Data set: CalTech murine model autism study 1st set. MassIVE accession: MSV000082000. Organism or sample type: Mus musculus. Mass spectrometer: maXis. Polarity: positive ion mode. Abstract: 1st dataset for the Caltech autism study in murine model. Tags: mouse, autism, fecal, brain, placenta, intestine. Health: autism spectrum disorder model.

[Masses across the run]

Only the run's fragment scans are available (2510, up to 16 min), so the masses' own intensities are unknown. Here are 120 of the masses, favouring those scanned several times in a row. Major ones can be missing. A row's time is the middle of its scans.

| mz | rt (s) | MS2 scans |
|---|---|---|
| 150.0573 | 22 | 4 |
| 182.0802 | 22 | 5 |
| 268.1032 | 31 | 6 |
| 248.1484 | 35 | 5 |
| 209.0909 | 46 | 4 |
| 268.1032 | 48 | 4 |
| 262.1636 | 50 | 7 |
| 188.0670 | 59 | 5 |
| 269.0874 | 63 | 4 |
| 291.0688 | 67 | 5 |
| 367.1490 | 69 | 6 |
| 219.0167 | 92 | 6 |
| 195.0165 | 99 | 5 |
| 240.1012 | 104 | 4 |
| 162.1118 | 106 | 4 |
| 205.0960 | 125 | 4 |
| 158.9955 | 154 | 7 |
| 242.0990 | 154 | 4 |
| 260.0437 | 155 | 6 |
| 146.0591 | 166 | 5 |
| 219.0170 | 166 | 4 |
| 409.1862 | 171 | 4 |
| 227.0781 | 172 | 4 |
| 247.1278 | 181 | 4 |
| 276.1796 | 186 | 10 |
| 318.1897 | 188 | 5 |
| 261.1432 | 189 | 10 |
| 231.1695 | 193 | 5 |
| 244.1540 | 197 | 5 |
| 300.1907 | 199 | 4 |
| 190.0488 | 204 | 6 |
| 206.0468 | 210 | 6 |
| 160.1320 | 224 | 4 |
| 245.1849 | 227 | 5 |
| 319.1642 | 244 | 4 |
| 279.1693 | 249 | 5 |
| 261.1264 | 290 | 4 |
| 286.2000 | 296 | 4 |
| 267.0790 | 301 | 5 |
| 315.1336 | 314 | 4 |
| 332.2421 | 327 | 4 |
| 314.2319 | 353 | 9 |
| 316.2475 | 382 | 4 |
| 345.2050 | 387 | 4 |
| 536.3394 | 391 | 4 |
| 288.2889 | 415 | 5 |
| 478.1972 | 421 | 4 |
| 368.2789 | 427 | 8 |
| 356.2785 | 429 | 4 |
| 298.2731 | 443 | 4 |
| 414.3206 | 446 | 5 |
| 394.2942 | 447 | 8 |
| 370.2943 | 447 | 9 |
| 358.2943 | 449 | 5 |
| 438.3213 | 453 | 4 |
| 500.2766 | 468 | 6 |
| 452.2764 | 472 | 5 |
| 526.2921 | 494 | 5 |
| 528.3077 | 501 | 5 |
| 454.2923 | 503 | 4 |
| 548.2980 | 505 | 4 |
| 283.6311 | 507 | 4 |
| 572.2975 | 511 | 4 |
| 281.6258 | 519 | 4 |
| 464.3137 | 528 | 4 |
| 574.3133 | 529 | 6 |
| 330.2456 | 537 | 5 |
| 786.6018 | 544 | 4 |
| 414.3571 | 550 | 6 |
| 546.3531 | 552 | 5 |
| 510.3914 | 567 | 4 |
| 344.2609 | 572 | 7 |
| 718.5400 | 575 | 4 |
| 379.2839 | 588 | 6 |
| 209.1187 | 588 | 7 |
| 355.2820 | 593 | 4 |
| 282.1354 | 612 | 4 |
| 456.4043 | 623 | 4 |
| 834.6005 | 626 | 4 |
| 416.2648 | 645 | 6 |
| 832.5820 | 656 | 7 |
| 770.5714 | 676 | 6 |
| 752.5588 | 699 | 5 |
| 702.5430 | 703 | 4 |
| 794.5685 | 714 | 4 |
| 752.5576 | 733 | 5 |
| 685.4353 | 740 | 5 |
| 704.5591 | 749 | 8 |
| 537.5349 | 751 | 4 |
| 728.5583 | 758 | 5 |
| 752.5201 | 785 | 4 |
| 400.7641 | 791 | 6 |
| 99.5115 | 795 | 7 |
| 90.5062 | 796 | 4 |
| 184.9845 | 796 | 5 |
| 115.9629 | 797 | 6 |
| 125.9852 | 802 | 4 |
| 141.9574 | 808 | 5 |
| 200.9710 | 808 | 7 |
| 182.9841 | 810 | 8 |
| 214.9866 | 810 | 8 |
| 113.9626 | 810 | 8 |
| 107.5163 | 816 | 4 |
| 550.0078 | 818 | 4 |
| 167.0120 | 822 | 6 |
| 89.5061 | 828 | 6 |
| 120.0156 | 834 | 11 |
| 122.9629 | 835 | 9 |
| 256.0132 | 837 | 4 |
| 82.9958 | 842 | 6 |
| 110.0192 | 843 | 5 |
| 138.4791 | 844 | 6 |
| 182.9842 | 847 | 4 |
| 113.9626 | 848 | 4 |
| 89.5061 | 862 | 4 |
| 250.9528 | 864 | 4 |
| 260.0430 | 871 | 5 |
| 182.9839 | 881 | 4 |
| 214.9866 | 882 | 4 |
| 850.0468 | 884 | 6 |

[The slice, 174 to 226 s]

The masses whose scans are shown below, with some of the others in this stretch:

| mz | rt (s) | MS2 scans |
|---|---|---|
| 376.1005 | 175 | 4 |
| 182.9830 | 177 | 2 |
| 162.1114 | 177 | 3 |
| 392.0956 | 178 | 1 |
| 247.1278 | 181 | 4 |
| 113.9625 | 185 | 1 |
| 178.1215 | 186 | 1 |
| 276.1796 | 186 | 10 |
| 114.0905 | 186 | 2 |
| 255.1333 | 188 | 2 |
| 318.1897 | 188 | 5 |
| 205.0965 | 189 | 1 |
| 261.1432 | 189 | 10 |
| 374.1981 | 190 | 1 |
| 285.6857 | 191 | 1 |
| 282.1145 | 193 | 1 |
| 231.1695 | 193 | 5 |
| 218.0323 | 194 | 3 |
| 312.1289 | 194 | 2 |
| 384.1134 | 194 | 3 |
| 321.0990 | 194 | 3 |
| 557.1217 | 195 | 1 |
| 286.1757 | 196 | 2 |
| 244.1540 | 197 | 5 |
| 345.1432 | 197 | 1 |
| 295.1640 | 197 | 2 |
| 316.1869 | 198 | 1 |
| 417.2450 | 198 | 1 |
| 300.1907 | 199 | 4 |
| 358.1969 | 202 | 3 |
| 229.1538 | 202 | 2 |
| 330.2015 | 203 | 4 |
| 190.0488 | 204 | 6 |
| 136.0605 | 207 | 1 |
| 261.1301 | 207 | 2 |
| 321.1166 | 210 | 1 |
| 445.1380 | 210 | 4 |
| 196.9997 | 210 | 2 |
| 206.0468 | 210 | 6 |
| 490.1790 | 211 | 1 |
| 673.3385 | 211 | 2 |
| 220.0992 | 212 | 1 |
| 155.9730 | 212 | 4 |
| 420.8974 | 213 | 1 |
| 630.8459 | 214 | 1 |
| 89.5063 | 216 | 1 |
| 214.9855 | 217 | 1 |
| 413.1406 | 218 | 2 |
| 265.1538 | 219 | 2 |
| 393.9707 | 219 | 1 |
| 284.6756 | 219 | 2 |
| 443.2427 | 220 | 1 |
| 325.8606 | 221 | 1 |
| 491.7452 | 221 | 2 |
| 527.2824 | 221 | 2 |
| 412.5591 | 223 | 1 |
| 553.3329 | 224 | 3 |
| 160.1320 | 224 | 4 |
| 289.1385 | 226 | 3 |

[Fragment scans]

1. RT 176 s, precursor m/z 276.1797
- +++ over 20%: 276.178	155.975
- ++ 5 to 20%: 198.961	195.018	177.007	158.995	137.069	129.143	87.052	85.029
Best ion formula, uncertain: C13H26NO5+. This scan alone may not settle the call.

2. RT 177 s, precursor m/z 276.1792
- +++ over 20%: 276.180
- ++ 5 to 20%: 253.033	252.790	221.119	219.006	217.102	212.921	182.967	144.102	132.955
Best ion formula, uncertain: C13H26NO5+. This scan alone may not settle the call.

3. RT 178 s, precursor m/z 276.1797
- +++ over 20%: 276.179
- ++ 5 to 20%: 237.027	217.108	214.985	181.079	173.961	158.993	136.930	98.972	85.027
Best ion formula, uncertain: C13H26NO5+.

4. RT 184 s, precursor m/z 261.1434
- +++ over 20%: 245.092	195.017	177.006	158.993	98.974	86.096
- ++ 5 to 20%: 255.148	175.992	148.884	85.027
The ion is C11H21N2O5+. This scan alone may not settle the call. Much of the strong signal is not assigned to this ion.

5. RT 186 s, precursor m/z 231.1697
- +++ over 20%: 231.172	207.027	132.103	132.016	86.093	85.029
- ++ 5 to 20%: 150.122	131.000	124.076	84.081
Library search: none. No formula scored well. By mass alone: 85.029 C4H5O2+, 84.081 C5H10N+.

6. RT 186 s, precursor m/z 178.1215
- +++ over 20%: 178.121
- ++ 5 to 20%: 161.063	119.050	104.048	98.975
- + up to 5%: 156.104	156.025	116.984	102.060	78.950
The ion is C11H16NO+. This scan alone may not settle the call.

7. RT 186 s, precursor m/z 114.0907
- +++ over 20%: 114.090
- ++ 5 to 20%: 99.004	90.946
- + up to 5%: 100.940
Best ion formula, uncertain: C6H12NO+.

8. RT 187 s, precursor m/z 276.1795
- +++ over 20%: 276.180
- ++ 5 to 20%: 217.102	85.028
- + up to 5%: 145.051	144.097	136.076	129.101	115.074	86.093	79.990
Best ion formula, uncertain: C13H26NO5+.
Annotated peaks: 85.028: C4H5O2+ loss of C9H21NO3; 115.074: C6H11O2+ loss of C7H15NO3; 136.076: C8H10NO+; 276.180: precursor

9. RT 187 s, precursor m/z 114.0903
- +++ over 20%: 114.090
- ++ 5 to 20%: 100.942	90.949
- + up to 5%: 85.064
Best ion formula, uncertain: C6H12NO+.

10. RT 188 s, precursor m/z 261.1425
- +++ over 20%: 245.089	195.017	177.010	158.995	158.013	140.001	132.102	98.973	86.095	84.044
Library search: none. No formula scored well. By mass alone: 132.102 C6H14NO2+, 86.095 C5H12N+, 84.044 C4H6NO+.

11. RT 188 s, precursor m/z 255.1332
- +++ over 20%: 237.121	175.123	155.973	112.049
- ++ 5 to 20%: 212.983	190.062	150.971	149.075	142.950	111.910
Best ion formula, uncertain: C12H19N2O4+. This scan alone may not settle the call.

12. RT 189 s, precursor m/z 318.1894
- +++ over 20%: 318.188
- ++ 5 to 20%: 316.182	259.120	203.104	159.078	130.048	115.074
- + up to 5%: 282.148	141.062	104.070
Best ion formula, uncertain: C15H28NO6+. This spectrum alone may not be enough to confirm it.

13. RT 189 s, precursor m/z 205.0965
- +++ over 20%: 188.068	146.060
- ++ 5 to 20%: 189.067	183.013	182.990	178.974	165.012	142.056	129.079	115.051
Ion C11H13N2O2+, likely [M+H]+ of C11H12N2O2; structure open.

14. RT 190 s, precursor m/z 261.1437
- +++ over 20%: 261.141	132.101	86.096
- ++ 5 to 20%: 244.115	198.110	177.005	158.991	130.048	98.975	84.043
Level 3: C11H20N2O5 | [M+H]+ | gamma-Glutamylleucine or isomer | CC(C)CC(NC(=O)CCC(N)C(=O)O)C(=O)O. Belongs to Organic acids and derivatives / Carboxylic acids and derivatives.
Annotated peaks: 84.043: C4H6NO+ loss of C7H15NO4; 86.096: C5H12N+ loss of C6H9NO5; 130.048: C5H8NO3+ loss of C6H13NO2; 132.101: C6H14NO2+ loss of C5H7NO3; 198.110: C10H16NO3+ loss of CH5NO2; 244.115: C11H18NO5+ loss of NH3; 261.141: precursor

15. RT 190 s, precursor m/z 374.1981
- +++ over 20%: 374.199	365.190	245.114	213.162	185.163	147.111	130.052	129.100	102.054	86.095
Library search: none. No formula scored well. By mass alone: 147.111 C6H15N2O2+, 102.054 C4H8NO2+, 86.095 C5H12N+.

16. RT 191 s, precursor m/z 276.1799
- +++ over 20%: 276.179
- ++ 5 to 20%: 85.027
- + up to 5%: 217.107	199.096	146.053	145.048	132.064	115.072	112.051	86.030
The ion is C13H26NO5+.
Annotated peaks: 85.027: C4H5O2+ loss of C9H21NO3; 132.064: C5H10NO3+ loss of C8H16O2; 145.048: C6H9O4+ loss of C7H17NO; 199.096: C10H15O4+; 217.107: C10H17O5+ loss of C3H9N; 276.179: precursor

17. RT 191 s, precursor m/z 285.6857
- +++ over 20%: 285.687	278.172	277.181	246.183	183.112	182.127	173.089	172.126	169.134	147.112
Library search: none. No formula scored well.

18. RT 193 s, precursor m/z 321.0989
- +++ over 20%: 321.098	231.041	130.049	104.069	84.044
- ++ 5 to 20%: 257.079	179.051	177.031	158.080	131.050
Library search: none. No formula scored well. By mass alone: 130.049 C5H8NO3+, 104.069 C4H10NO2+, 84.044 C4H6NO+.

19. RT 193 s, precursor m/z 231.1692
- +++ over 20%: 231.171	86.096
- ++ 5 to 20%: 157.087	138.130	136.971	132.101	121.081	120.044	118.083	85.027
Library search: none. Formula candidates: C11H23N2O3+, score 0.18. By mass alone: 86.096 C5H12N+.

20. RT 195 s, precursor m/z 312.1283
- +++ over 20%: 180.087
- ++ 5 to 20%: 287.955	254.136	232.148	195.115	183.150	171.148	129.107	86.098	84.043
Best ion formula, uncertain: C11H22NO9+.
Annotated peaks: 84.043: C4H6NO+; 180.087: C6H14NO5+ loss of C5H8O4

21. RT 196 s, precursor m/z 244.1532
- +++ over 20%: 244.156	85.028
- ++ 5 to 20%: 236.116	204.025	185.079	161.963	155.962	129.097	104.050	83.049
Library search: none. No formula scored well. Losses from the precursor: C3H9N to 185.079. By mass alone: 85.028 C4H5O2+.

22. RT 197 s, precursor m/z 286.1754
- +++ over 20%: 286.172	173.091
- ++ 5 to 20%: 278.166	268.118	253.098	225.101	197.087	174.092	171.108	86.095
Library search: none. No formula scored well. By mass alone: 86.095 C5H12N+.

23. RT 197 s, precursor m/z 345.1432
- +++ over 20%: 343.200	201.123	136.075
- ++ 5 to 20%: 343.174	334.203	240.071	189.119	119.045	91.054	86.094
[M+H]+ of C18H20N2O5; a weak lead is Tyr-Tyr, NC(Cc1ccc(O)cc1)C(=O)NC(Cc1ccc(O)cc1)C(=O)O or something close to it.

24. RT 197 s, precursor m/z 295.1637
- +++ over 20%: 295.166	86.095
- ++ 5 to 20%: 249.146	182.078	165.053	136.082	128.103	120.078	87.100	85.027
Ion C15H23N2O4+, likely [M+H]+ of C15H22N2O4; structure open. Likely class: Carboxylic acids and derivatives.
Annotated peaks: 85.027: C4H5O2+; 86.095: C5H12N+; 165.053: C9H9O3+ loss of C6H14N2O; 295.166: precursor

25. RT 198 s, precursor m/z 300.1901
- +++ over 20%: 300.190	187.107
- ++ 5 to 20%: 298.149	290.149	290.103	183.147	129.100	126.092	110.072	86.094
Ion C14H26N3O4+, likely [M+H]+ of C14H25N3O4; structure open.
Structure candidates for C14H25N3O4 [M+H]+, most likely first: Ile-Pro-Ala, CCC(C)C(N)C(=O)N1CCCC1C(=O)NC(C)C(=O)O: 0.32; Leu-Pro-Ala, CC(C)CC(N)C(=O)N1CCCC1C(=O)NC(C)C(=O)O: 0.15; none of these: 0.53
Annotated peaks: 183.147: C10H19N2O+ loss of C4H7NO3; 187.107: C8H15N2O3+ loss of C6H11NO; 300.190: precursor

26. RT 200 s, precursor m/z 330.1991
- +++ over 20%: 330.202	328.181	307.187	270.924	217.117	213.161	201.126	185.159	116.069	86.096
Best ion formula, uncertain: C15H28N3O5+. This scan alone may not settle the call.

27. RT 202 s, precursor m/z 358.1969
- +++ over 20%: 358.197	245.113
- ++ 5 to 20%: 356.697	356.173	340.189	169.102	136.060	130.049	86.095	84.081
Ion C16H28N3O6+, likely [M+H]+ of C16H27N3O6; structure open.
Structure candidates for C16H27N3O6 [M+H]+, most likely first: Ile-Pro-Glu, CCC(C)C(N)C(=O)N1CCCC1C(=O)NC(CCC(=O)O)C(=O)O: 0.14; Leu-Pro-Glu, CC(C)CC(N)C(=O)N1CCCC1C(=O)NC(CCC(=O)O)C(=O)O: 0.12; CCC(C)C(N)C(=O)N1CCCC1C(=O)NC(C(=O)O)C(C)C(=O)O (in silico): 0.04; CCC(C)C(N)C(=O)N1CCCC1C(=O)NC(CC(=O)O)C(=O)OC (in silico): 0.03; none of these: 0.67
Annotated peaks: 84.081: C5H10N+; 86.095: C5H12N+; 130.049: C5H8NO3+; 136.060: C4H10NO4+; 245.113: C10H17N2O5+ loss of C6H11NO; 358.197: precursor

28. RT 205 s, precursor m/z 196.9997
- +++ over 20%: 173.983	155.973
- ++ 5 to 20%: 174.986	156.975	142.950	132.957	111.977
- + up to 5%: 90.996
Likely inorganic or metal-containing ion.

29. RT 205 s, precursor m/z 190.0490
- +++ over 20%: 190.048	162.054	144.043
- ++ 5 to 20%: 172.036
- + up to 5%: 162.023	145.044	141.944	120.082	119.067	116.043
[M+H]+ of C10H7NO3; best candidate, uncertain: Kynurenic acid, O=C(O)c1cc(=O)c2ccccc2[nH]1. This scan alone may not settle the call.
Structure candidates for C10H7NO3 [M+H]+, most likely first: Kynurenic acid, O=C(O)c1cc(=O)c2ccccc2[nH]1: 0.53; 8-hydroxy-2-quinolinecarboxylic acid, O=C(O)c1ccc2cccc(O)c2n1: 0.10; none of these: 0.37
Annotated peaks: 144.043: C9H6NO+ loss of CH2O2; 162.054: C9H8NO2+ loss of CO; 190.048: precursor

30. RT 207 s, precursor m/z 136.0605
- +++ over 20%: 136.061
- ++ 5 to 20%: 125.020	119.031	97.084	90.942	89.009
Best ion formula, uncertain: C4H10NO4+.

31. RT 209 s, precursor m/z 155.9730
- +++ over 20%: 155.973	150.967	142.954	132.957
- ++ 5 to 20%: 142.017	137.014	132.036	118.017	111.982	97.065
Likely inorganic or metal-containing ion.

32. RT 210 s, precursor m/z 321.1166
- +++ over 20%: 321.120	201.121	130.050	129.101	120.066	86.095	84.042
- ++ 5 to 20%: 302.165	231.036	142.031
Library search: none. No formula scored well. By mass alone: 130.050 C5H8NO3+, 86.095 C5H12N+.

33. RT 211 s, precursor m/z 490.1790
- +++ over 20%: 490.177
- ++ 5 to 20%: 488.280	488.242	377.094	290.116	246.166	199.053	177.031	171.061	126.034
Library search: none. No formula scored well.

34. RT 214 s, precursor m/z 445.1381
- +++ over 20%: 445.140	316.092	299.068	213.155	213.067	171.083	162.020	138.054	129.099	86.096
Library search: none. No formula scored well. Losses from the precursor: C5H7NO3 to 316.092. By mass alone: 86.096 C5H12N+.

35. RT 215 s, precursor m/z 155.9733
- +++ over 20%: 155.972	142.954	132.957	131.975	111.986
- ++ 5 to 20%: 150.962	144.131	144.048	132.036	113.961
Likely inorganic or metal-containing ion. This scan alone may not settle the call.

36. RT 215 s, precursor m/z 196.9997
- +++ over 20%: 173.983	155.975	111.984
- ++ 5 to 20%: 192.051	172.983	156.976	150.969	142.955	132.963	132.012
Likely inorganic or metal-containing ion.

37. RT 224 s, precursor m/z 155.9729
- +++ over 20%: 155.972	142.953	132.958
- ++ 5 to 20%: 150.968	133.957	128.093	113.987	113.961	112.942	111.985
Likely inorganic or metal-containing ion.

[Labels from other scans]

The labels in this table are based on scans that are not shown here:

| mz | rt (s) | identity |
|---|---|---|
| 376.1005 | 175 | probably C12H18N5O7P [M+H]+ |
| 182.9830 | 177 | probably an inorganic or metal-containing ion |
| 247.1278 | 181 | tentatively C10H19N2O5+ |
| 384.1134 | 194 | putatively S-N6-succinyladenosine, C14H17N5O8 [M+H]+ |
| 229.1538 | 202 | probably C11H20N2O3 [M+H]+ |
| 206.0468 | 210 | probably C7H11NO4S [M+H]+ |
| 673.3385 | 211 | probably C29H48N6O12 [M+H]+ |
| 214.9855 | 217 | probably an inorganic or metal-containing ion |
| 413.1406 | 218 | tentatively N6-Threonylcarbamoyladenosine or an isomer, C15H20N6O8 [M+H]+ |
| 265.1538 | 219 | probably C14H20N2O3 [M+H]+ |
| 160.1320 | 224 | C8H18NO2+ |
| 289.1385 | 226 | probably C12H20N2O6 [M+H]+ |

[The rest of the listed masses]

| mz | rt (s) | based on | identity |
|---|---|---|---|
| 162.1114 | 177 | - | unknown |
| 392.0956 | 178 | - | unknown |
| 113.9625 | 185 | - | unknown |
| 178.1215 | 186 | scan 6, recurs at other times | probably C11H16NO+ (perhaps background, or a peak's tail) |
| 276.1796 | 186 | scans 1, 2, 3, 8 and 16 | tentatively C13H26NO5+ |
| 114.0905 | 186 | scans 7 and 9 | tentatively C6H12NO+ |
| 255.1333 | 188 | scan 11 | tentatively C12H19N2O4+ |
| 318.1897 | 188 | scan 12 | tentatively C15H28NO6+ |
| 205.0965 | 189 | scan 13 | probably C11H12N2O2 [M+H]+ |
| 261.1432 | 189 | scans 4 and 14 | tentatively gamma-Glutamylleucine or an isomer, C11H20N2O5 [M+H]+ |
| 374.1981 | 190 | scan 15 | unknown |
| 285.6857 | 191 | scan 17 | unknown |
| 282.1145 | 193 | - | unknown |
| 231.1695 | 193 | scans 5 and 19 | unknown |
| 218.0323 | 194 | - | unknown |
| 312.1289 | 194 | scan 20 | tentatively C11H22NO9+ |
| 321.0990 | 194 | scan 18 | unknown |
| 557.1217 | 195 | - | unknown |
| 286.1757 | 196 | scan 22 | unknown |
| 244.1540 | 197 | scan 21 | unknown |
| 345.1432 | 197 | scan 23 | tentatively Tyr-Tyr or an isomer, C18H20N2O5 [M+H]+ |
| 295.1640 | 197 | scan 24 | probably C15H22N2O4 [M+H]+ |
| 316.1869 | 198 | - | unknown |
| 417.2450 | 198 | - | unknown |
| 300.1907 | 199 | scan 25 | probably C14H25N3O4 [M+H]+ |
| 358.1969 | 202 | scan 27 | probably C16H27N3O6 [M+H]+ |
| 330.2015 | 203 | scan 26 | tentatively C15H28N3O5+ |
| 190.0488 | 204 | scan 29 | tentatively Kynurenic acid, C10H7NO3 [M+H]+ |
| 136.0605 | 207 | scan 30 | tentatively C4H10NO4+ |
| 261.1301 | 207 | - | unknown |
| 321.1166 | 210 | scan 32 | unknown |
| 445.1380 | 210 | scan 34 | unknown |
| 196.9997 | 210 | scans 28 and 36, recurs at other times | probably an inorganic or metal-containing ion (perhaps background, or a peak's tail) |
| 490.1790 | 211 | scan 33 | unknown |
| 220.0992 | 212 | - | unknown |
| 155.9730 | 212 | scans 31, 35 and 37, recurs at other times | probably an inorganic or metal-containing ion (perhaps background, or a peak's tail) |
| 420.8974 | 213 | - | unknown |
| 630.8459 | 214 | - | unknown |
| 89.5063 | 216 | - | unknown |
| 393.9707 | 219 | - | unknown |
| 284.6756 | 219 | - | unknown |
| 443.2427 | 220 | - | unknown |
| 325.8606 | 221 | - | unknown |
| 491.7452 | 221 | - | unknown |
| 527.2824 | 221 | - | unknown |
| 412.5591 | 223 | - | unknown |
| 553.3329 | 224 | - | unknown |